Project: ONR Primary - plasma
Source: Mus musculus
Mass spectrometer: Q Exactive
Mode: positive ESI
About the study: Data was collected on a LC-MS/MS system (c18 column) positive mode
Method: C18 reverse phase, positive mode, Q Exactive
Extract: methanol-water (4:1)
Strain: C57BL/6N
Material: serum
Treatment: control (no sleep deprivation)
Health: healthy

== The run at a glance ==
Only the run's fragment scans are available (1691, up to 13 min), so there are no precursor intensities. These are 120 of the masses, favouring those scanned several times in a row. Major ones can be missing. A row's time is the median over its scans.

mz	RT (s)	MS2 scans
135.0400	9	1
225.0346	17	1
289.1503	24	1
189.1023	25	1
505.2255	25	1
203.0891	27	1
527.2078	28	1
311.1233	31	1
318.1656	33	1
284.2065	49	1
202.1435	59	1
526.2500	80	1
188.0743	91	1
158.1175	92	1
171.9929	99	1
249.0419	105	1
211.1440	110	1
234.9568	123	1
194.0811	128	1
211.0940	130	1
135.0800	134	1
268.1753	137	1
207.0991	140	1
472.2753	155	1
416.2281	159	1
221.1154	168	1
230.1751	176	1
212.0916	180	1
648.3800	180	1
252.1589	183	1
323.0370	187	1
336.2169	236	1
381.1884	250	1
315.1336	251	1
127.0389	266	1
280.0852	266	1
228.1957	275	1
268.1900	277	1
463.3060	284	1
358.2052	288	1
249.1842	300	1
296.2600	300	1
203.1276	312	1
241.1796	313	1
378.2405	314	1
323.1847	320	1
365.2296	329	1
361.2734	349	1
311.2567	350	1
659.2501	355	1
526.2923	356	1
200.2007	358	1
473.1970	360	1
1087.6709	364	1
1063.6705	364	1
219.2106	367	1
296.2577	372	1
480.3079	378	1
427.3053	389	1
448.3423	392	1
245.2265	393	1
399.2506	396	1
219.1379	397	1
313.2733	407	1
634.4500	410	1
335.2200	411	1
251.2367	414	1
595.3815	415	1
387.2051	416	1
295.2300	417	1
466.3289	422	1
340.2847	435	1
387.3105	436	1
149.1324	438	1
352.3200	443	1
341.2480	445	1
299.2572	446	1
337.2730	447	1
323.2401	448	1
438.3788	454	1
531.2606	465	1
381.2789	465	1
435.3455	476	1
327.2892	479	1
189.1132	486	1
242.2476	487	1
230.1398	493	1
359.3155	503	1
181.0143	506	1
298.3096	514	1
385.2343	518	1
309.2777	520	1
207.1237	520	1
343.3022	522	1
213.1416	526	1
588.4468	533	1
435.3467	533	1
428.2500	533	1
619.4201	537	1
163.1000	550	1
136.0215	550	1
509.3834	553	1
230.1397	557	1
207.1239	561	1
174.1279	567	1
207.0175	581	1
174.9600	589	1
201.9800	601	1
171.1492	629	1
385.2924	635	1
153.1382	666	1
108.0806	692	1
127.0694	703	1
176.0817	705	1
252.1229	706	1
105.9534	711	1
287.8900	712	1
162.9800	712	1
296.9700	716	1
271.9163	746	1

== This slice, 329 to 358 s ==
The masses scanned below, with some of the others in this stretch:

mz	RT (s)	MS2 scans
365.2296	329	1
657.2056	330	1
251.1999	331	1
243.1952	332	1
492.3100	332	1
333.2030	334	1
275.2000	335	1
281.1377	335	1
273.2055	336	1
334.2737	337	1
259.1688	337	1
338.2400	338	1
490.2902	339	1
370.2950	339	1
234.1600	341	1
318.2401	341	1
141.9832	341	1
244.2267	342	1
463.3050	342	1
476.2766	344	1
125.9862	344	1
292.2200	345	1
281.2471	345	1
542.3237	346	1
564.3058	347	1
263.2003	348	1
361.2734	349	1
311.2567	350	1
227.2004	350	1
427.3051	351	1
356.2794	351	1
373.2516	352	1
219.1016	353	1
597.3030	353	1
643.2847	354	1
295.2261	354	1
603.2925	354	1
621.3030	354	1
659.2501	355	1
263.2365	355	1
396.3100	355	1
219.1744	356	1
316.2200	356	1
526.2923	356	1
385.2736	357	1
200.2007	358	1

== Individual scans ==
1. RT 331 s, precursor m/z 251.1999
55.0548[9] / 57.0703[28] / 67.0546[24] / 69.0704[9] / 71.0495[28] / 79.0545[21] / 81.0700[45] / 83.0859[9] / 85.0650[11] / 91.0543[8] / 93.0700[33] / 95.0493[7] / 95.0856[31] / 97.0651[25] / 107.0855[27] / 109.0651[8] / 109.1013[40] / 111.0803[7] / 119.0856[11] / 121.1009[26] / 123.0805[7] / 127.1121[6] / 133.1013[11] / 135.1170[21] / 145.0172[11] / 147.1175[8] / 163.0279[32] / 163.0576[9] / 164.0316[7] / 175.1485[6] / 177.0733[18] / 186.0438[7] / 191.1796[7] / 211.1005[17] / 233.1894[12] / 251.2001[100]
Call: Composition C16H27O2+; not identified further. Estimated probability 1.00.
Structure candidates for C16H26O2 [M+H]+, most likely first: 0.28 hexadeca-3,5-diene-2,15-dione, CC(=O)C=CC=CCCCCCCCCC(C)=O; 0.72 something else
Peak assignments: 251.2001: C16H27O2+ (precursor); 233.1894: C16H25O+ (loss of H2O); 191.1796: C14H23+ (loss of C2H4O2); 175.1485: C13H19+ (loss of C3H8O2); 147.1175: C11H15+; 135.1170: C10H15+; 133.1013: C10H13+; 127.1121: C8H15O+; 123.0805: C8H11O+; 121.1009: C9H13+; 119.0856: C9H11+; 111.0803: C7H11O+; 109.1013: C8H13+; 109.0651: C7H9O+; 107.0855: C8H11+; 97.0651: C6H9O+; 95.0856: C7H11+; 95.0493: C6H7O+; 93.0700: C7H9+; 91.0543: C7H7+; 85.0650: C5H9O+; 83.0859: C6H11+; 81.0700: C6H9+; 79.0545: C6H7+; 71.0495: C4H7O+; 69.0704: C5H9+; 67.0546: C5H7+; 57.0703: C4H9+; 55.0548: C4H7+

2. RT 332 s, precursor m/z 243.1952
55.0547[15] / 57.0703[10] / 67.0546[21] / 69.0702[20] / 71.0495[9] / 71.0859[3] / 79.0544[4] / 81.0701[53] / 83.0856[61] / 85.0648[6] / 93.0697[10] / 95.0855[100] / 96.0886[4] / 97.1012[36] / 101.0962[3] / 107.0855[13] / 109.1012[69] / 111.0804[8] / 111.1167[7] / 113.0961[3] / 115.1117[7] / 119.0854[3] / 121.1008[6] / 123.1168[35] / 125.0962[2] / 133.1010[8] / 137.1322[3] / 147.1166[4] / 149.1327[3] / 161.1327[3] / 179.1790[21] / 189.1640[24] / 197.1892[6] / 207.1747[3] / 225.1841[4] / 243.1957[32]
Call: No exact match. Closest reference: FA 18:2;O ([M+H]+ 297.2424), shifted by -54.0470 (-C4H6). That gives C14H26O3 ([M+H]+). The scaffold is a hypothesis.
Peak assignments: 243.1957: C14H27O3+ (precursor); 225.1841: C14H25O2+ (loss of H2O); 207.1747: C14H23O+ (loss of 2 H2O); 189.1640: C14H21+ (loss of 3 H2O); 161.1327: C12H17+; 149.1327: C11H17+; 147.1166: C11H15+; 137.1322: C10H17+; 133.1010: C10H13+; 125.0962: C8H13O+; 123.1168: C9H15+; 121.1008: C9H13+; 119.0854: C9H11+; 111.1167: C8H15+; 111.0804: C7H11O+; 109.1012: C8H13+; 107.0855: C8H11+; 97.1012: C7H13+; 95.0855: C7H11+; 93.0697: C7H9+; 85.0648: C5H9O+; 83.0856: C6H11+; 81.0701: C6H9+; 79.0544: C6H7+; 71.0859: C5H11+; 71.0495: C4H7O+; 69.0702: C5H9+; 67.0546: C5H7+; 57.0703: C4H9+; 55.0547: C4H7+

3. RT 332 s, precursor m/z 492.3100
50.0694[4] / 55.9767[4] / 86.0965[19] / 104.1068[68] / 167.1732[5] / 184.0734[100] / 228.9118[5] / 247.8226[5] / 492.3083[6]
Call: LPC 16:2, C24H46NO7P, [M+H]+; lysophosphatidylcholine by its class-specific fragments. Double-bond position and branching are not determined.
Peak assignments: 492.3083: C24H47NO7P+ (precursor); 184.0734: C5H15NO4P+; 104.1068: C5H14NO+; 86.0965: C5H12N+

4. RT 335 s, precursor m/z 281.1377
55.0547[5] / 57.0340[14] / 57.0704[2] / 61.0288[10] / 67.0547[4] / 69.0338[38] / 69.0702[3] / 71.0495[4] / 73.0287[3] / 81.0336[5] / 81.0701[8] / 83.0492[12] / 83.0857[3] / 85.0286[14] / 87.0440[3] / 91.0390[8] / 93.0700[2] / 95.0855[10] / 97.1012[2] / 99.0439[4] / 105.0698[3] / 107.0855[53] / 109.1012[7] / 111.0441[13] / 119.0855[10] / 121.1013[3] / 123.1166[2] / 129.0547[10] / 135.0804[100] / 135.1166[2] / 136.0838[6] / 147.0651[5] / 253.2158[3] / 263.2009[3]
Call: Composition C15H21O5+; not identified further. Estimated probability 1.00.
Structure candidates for C15H22O6 [M+H-H2O]+, most likely first: 0.27 Cc1ccc(C2OC(CO)C(O)C(C(O)CO)O2)cc1C; 0.09 Cc1ccc(C2OCC(O)C(C(O)C(O)CO)O2)cc1C; 0.07 Cc1ccc(C2OCC(O)C(C(O)C(O)CO)O2)c(C)c1; 0.57 something else
Peak assignments: 147.0651: C6H11O4+; 135.0804: C9H11O+; 129.0547: C6H9O3+; 119.0855: C9H11+; 111.0441: C6H7O2+; 109.1012: C8H13+; 107.0855: C8H11+; 95.0855: C7H11+; 91.0390: C3H7O3+; 85.0286: C4H5O2+; 83.0492: C5H7O+; 81.0701: C6H9+; 81.0336: C5H5O+; 69.0338: C4H5O+; 67.0547: C5H7+; 61.0288: C2H5O2+; 57.0340: C3H5O+; 55.0547: C4H7+

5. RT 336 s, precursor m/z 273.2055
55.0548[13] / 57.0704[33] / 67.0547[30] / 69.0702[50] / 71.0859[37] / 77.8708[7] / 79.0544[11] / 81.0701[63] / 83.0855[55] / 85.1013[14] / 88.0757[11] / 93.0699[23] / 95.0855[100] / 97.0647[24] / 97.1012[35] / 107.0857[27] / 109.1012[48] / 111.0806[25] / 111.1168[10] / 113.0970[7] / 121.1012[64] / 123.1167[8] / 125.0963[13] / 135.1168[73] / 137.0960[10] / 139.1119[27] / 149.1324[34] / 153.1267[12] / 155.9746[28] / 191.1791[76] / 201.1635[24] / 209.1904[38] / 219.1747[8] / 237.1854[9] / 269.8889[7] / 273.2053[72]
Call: Likely formula C15H28O4 ([M+H]+, ion C15H29O4+). Estimated probability 0.99. Likely class: Fatty Acyls.
Structure candidates for C15H28O4 [M+H]+, most likely first: 0.46 Pentadecanedioic acid, O=C(O)CCCCCCCCCCCCCC(=O)O; 0.54 something else
Peak assignments: 273.2053: C15H29O4+ (precursor); 237.1854: C15H25O2+ (loss of 2 H2O); 219.1747: C15H23O+ (loss of 3 H2O); 209.1904: C14H25O+ (loss of CH2O2 + H2O); 201.1635: C15H21+; 191.1791: C14H23+; 153.1267: C10H17O+; 149.1324: C11H17+; 139.1119: C9H15O+; 137.0960: C9H13O+; 135.1168: C10H15+; 125.0963: C8H13O+; 123.1167: C9H15+; 121.1012: C9H13+; 113.0970: C7H13O+; 111.1168: C8H15+; 111.0806: C7H11O+; 109.1012: C8H13+; 107.0857: C8H11+; 97.1012: C7H13+; 97.0647: C6H9O+; 95.0855: C7H11+; 93.0699: C7H9+; 85.1013: C6H13+; 83.0855: C6H11+; 81.0701: C6H9+; 79.0544: C6H7+; 71.0859: C5H11+; 69.0702: C5H9+; 67.0547: C5H7+; 57.0704: C4H9+; 55.0548: C4H7+

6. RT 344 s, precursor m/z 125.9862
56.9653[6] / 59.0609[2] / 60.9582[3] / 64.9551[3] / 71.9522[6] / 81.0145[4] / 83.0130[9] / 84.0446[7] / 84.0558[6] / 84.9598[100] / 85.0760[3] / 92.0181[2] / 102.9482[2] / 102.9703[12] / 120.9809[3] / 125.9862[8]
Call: Reads as calcium adduct ion (CaC3H4NO2+). Estimated probability 0.65.

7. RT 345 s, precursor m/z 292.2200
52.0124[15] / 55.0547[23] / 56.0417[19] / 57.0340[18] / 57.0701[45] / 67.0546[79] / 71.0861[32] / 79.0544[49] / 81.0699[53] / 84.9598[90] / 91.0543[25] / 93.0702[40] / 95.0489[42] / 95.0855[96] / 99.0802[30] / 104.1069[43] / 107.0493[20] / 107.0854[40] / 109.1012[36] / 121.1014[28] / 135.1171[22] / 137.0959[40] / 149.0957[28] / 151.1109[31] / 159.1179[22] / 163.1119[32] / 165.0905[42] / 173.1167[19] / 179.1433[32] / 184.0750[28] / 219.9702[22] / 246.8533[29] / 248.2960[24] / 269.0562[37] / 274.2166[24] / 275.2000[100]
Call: Low-mass fragments fit 91.0543 C7H7+, 81.0699 C6H9+, 79.0544 C6H7+, 71.0861 C5H11+, 67.0546 C5H7+, 57.0701 C4H9+, 57.0340 C3H5O+, 55.0547 C4H7+. Commonly read as 91.0543 (benzyl or tropylium), though other structures fit. No confident formula. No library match.

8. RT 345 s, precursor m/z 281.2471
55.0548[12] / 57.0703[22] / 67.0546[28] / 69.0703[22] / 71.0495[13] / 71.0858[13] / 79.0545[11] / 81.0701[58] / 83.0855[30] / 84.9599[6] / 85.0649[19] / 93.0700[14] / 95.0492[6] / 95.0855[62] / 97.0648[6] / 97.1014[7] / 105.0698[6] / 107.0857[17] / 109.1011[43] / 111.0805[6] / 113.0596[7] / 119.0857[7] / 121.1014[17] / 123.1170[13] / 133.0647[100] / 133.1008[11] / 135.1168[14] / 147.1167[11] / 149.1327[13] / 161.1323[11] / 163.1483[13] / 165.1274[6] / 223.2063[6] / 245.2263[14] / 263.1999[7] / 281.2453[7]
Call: Composition C18H33O2+; not identified further. Estimated probability 1.00.
Peak assignments: 281.2453: C18H33O2+ (precursor); 245.2263: C18H29+ (loss of 2 H2O); 223.2063: C15H27O+ (loss of C3H6O); 165.1274: C11H17O+; 163.1483: C12H19+; 149.1327: C11H17+; 147.1167: C11H15+; 135.1168: C10H15+; 133.1008: C10H13+; 123.1170: C9H15+; 121.1014: C9H13+; 119.0857: C9H11+; 113.0596: C6H9O2+; 111.0805: C7H11O+; 109.1011: C8H13+; 107.0857: C8H11+; 105.0698: C8H9+; 97.1014: C7H13+; 97.0648: C6H9O+; 95.0855: C7H11+; 95.0492: C6H7O+; 93.0700: C7H9+; 85.0649: C5H9O+; 83.0855: C6H11+; 81.0701: C6H9+; 79.0545: C6H7+; 71.0858: C5H11+; 71.0495: C4H7O+; 69.0703: C5H9+; 67.0546: C5H7+; 57.0703: C4H9+; 55.0548: C4H7+

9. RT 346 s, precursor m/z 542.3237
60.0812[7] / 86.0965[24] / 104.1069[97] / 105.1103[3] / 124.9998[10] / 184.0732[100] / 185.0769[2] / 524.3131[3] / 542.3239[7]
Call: [M+H]+ of LPC 20:5, C28H48NO7P (rule-based lipid annotation).
Peak assignments: 542.3239: C28H49NO7P+ (precursor); 184.0732: C5H15NO4P+; 124.9998: C2H6O4P+; 104.1069: C5H14NO+; 86.0965: C5H12N+; 60.0812: C3H10N+

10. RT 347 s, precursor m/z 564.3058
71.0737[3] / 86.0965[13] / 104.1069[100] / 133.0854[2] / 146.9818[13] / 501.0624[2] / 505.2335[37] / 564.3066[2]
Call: Elutes with scan 9, and the two masses fit one molecule, C28H48NO7P, as [M+H]+ there and [M+Na]+ here. Tentatively the lipid LPC 20:5 (C28H48NO7P, [M+Na]+). Estimated probability 0.51.
Peak assignments: 564.3066: C28H48NNaO7P+ (precursor); 505.2335: C25H39NaO7P+ (loss of C3H9N); 146.9818: C2H5NaO4P+; 104.1069: C5H14NO+; 86.0965: C5H12N+

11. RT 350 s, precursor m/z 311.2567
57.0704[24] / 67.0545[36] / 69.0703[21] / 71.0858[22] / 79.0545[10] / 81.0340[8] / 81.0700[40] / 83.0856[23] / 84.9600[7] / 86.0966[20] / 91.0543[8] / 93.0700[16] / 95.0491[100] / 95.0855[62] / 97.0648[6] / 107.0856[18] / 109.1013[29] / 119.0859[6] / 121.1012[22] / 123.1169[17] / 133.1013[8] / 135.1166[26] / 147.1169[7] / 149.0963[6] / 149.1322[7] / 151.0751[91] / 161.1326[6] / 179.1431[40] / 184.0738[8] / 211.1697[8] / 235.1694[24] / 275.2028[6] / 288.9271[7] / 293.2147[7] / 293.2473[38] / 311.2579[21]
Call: Neutral losses: H2O to 293.2473. Low-mass fragments fit 149.1322 C11H17+, 135.1166 C10H15+, 123.1169 C9H15+, 121.1012 C9H13+, 109.1013 C8H13+, 107.0856 C8H11+, 97.0648 C6H9O+, 95.0855 C7H11+, 95.0491 C6H7O+, 93.0700 C7H9+, 91.0543 C7H7+, 86.0966 C5H12N+, 83.0856 C6H11+, 81.0700 C6H9+, 81.0340 C5H5O+, 79.0545 C6H7+, 71.0858 C5H11+, 69.0703 C5H9+, 67.0545 C5H7+, 57.0704 C4H9+. No confident formula. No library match.

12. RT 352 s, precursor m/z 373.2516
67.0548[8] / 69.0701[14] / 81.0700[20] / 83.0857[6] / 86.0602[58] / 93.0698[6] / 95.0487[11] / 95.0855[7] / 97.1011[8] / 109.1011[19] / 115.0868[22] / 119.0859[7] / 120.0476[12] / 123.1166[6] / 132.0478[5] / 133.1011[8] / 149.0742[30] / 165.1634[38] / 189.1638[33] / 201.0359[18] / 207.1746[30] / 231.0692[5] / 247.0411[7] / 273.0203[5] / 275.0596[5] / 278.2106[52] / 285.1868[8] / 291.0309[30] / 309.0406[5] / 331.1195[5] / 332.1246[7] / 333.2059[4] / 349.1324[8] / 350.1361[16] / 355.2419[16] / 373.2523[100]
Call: Best ion formula, uncertain: C22H38KO2+. Another ion of the same compound would help confirm this.

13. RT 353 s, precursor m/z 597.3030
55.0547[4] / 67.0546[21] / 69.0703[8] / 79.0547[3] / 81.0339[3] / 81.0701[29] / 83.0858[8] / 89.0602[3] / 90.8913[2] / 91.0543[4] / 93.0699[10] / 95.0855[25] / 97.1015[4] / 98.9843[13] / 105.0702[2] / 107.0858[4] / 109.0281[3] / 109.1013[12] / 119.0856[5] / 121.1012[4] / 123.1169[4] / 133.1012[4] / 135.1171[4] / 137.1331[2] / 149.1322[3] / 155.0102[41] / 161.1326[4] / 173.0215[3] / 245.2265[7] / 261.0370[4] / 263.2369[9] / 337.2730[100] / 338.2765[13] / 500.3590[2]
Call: Tentatively the lipid LPI 18:2 (C27H49O12P, [M+H]+). Estimated probability 0.64.
Peak assignments: 337.2730: C21H37O3+; 263.2369: C18H31O+; 245.2265: C18H29+; 155.0102: C3H8O5P+; 135.1171: C10H15+; 123.1169: C9H15+; 119.0856: C9H11+; 109.1013: C8H13+; 98.9843: H4O4P+; 97.1015: C7H13+; 95.0855: C7H11+; 93.0699: C7H9+; 91.0543: C7H7+; 83.0858: C6H11+; 81.0701: C6H9+; 69.0703: C5H9+; 67.0546: C5H7+; 55.0547: C4H7+

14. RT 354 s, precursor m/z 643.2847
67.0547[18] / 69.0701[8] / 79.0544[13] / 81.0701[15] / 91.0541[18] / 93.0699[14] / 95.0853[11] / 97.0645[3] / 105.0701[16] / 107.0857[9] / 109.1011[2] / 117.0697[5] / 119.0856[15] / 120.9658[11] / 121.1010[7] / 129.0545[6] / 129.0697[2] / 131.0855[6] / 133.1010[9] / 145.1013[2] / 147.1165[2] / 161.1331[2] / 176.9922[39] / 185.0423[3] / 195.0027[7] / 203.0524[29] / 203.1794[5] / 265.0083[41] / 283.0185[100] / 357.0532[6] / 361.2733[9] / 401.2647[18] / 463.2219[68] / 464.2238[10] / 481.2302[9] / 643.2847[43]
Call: Tentatively the lipid LPI 20:4 (C29H49O12P, [M+Na]+). Estimated probability 0.50.
Peak assignments: 643.2847: C29H49NaO12P+ (precursor); 463.2219: C23H37NaO6P+; 361.2733: C23H37O3+; 283.0185: C6H13NaO9P+; 265.0083: C6H11NaO8P+; 203.1794: C15H23+; 203.0524: C6H12NaO6+; 195.0027: C3H9NaO6P+; 176.9922: C3H7NaO5P+; 133.1010: C10H13+; 131.0855: C10H11+; 129.0545: C6H9O3+; 121.1010: C9H13+; 119.0856: C9H11+; 117.0697: C9H9+; 107.0857: C8H11+; 105.0701: C8H9+; 95.0853: C7H11+; 93.0699: C7H9+; 91.0541: C7H7+; 81.0701: C6H9+; 79.0544: C6H7+; 69.0701: C5H9+; 67.0547: C5H7+

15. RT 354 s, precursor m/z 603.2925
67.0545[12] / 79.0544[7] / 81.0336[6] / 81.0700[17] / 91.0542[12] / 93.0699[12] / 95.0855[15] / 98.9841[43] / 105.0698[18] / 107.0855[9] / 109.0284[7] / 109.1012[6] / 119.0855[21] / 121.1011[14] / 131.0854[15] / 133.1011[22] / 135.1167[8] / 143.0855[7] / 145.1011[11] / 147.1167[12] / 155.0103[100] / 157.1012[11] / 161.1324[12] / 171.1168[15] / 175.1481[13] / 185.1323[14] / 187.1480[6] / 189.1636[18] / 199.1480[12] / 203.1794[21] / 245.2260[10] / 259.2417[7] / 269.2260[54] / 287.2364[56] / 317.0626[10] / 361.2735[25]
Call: Best ion formula, uncertain: C29H48O11P+. Estimated probability 0.69.
Peak assignments: 361.2735: C23H37O3+; 317.0626: C9H18O10P+; 287.2364: C20H31O+; 269.2260: C20H29+; 259.2417: C19H31+; 245.2260: C18H29+; 203.1794: C15H23+; 199.1480: C15H19+; 189.1636: C14H21+; 187.1480: C14H19+; 185.1323: C14H17+; 175.1481: C13H19+; 171.1168: C13H15+; 161.1324: C12H17+; 157.1012: C12H13+; 155.0103: C3H8O5P+; 147.1167: C11H15+; 145.1011: C11H13+; 143.0855: C11H11+; 135.1167: C10H15+; 133.1011: C10H13+; 131.0854: C10H11+; 121.1011: C9H13+; 119.0855: C9H11+; 109.1012: C8H13+; 109.0284: C6H5O2+; 107.0855: C8H11+; 105.0698: C8H9+; 98.9841: H4O4P+; 95.0855: C7H11+; 93.0699: C7H9+; 91.0542: C7H7+; 81.0700: C6H9+; 81.0336: C5H5O+; 79.0544: C6H7+; 67.0545: C5H7+

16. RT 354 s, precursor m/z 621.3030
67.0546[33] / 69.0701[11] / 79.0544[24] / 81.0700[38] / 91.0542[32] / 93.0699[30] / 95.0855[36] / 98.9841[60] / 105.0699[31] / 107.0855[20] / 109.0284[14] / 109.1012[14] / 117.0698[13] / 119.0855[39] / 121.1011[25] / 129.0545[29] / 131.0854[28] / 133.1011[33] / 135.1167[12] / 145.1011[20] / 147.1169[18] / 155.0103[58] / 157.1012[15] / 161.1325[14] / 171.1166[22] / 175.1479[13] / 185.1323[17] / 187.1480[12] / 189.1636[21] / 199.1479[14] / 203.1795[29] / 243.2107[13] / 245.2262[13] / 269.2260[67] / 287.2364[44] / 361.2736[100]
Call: Comes out with scan 14, and the two masses fit one molecule, C29H49O12P, as [M+Na]+ there and [M+H]+ here. Tentatively the lipid LPI 20:4 (C29H49O12P, [M+H]+). Estimated probability 0.64.
Peak assignments: 361.2736: C23H37O3+; 287.2364: C20H31O+; 269.2260: C20H29+; 245.2262: C18H29+; 243.2107: C18H27+; 203.1795: C15H23+; 199.1479: C15H19+; 189.1636: C14H21+; 187.1480: C14H19+; 185.1323: C14H17+; 175.1479: C13H19+; 171.1166: C13H15+; 161.1325: C12H17+; 157.1012: C12H13+; 155.0103: C3H8O5P+; 147.1169: C11H15+; 145.1011: C11H13+; 135.1167: C10H15+; 133.1011: C10H13+; 131.0854: C10H11+; 129.0545: C6H9O3+; 121.1011: C9H13+; 119.0855: C9H11+; 117.0698: C9H9+; 109.1012: C8H13+; 109.0284: C6H5O2+; 107.0855: C8H11+; 105.0699: C8H9+; 98.9841: H4O4P+; 95.0855: C7H11+; 93.0699: C7H9+; 91.0542: C7H7+; 81.0700: C6H9+; 79.0544: C6H7+; 69.0701: C5H9+; 67.0546: C5H7+

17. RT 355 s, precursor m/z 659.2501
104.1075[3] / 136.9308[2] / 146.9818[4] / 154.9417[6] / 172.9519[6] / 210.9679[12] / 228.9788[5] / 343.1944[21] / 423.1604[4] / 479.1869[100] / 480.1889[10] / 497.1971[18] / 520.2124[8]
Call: Neutral losses: C6H10O5 to 497.1971, C6H12O6 to 479.1869. No confident formula. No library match.

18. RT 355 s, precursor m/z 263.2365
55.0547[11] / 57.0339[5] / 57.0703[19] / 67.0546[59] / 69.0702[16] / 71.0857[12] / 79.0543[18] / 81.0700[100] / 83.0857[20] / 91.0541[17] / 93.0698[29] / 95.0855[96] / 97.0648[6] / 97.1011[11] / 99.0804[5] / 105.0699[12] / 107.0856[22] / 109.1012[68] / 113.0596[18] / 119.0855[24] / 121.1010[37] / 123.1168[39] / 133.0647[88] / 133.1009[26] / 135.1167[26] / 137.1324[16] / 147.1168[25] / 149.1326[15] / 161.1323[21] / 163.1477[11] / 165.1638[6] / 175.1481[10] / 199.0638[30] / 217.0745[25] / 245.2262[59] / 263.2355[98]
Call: Likely formula C18H32O2 ([M+H-H2O]+, ion C18H31O+). Estimated probability 0.82.
Peak assignments: 263.2355: C18H31O+ (precursor); 245.2262: C18H29+ (loss of H2O); 175.1481: C13H19+ (loss of C5H12O); 165.1638: C12H21+ (loss of C6H10O); 163.1477: C12H19+; 161.1323: C12H17+; 149.1326: C11H17+; 147.1168: C11H15+; 137.1324: C10H17+; 135.1167: C10H15+; 133.1009: C10H13+; 123.1168: C9H15+; 121.1010: C9H13+; 119.0855: C9H11+; 109.1012: C8H13+; 107.0856: C8H11+; 105.0699: C8H9+; 99.0804: C6H11O+; 97.1011: C7H13+; 97.0648: C6H9O+; 95.0855: C7H11+; 93.0698: C7H9+; 91.0541: C7H7+; 83.0857: C6H11+; 81.0700: C6H9+; 79.0543: C6H7+; 71.0857: C5H11+; 69.0702: C5H9+; 67.0546: C5H7+; 57.0703: C4H9+; 57.0339: C3H5O+; 55.0547: C4H7+

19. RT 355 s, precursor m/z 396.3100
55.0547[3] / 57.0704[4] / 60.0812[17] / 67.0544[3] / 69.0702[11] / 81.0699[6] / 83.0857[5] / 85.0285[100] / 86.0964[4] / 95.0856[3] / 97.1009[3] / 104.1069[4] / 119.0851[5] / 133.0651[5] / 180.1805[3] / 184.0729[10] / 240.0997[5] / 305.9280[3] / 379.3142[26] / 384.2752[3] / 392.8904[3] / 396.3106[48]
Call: Likely the lipid CAR 16:2 (C23H42NO4, [M]+). Estimated probability 0.75.
Peak assignments: 396.3106: C23H42NO4+ (precursor); 133.0651: C9H9O+; 119.0851: C9H11+; 104.1069: C5H14NO+; 85.0285: C4H5O2+; 83.0857: C6H11+; 81.0699: C6H9+; 69.0702: C5H9+; 60.0812: C3H10N+; 57.0704: C4H9+

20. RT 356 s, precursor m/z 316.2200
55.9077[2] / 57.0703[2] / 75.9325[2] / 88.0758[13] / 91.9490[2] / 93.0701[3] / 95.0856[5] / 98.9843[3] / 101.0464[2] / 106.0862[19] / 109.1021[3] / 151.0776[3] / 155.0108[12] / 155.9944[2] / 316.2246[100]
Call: Low-mass fragments fit 106.0862 C4H12NO2+, 95.0856 C7H11+, 93.0701 C7H9+, 88.0758 C4H10NO+, 57.0703 C4H9+. No confident formula. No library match.

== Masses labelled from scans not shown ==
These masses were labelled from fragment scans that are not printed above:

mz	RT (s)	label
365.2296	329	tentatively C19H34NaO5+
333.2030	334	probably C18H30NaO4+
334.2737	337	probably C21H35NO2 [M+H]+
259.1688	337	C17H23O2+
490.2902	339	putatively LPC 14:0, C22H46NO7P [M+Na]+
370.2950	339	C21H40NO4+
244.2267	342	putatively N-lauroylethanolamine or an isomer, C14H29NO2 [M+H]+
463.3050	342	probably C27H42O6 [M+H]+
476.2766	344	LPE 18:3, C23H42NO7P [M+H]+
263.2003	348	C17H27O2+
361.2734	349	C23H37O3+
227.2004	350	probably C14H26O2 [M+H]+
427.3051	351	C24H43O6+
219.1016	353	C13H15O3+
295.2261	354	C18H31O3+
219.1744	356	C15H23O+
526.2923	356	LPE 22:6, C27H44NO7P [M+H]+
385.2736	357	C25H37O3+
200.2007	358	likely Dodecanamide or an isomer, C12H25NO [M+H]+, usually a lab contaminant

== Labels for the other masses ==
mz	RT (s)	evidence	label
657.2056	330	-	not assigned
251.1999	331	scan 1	C16H27O2+
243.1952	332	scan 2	probably C14H26O3 [M+H]+
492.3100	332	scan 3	LPC 16:2, C24H46NO7P [M+H]+
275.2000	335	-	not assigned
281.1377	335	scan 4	C15H21O5+
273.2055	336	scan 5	probably C15H28O4 [M+H]+
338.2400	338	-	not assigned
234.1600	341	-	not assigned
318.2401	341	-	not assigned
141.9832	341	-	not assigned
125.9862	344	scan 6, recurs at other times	probably a calcium adduct ion (perhaps background, or a peak's tail)
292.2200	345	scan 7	not assigned
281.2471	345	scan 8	C18H33O2+
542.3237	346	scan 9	LPC 20:5, C28H48NO7P [M+H]+
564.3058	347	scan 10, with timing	probably [M+Na]+ of the molecule that gives 542.3237 (LPC 20:5)
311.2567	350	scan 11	not assigned
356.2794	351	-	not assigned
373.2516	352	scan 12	tentatively C22H38KO2+
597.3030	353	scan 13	tentatively LPI 18:2, C27H49O12P [M+H]+
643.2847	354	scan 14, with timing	probably [M+Na]+ of the molecule that gives 621.3030 (tentatively LPI 20:4)
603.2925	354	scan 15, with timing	probably [M+H-H2O]+ of the molecule that gives 621.3030 (tentatively LPI 20:4)
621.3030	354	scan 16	tentatively LPI 20:4, C29H49O12P [M+H]+
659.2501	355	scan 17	not assigned
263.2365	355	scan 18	probably C18H32O2 [M+H-H2O]+
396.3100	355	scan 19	likely CAR 16:2, C23H42NO4 [M]+
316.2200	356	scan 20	not assigned

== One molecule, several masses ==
- At 346 s, 2 masses probably come from one molecule, LPC 20:5 (C28H48NO7P): 542.3237 [M+H]+ and 564.3058 [M+Na]+.
- At 354 s, 3 masses probably come from one molecule, tentatively LPI 20:4 (C29H49O12P): 621.3030 [M+H]+, 643.2847 [M+Na]+ and 603.2925 [M+H-H2O]+.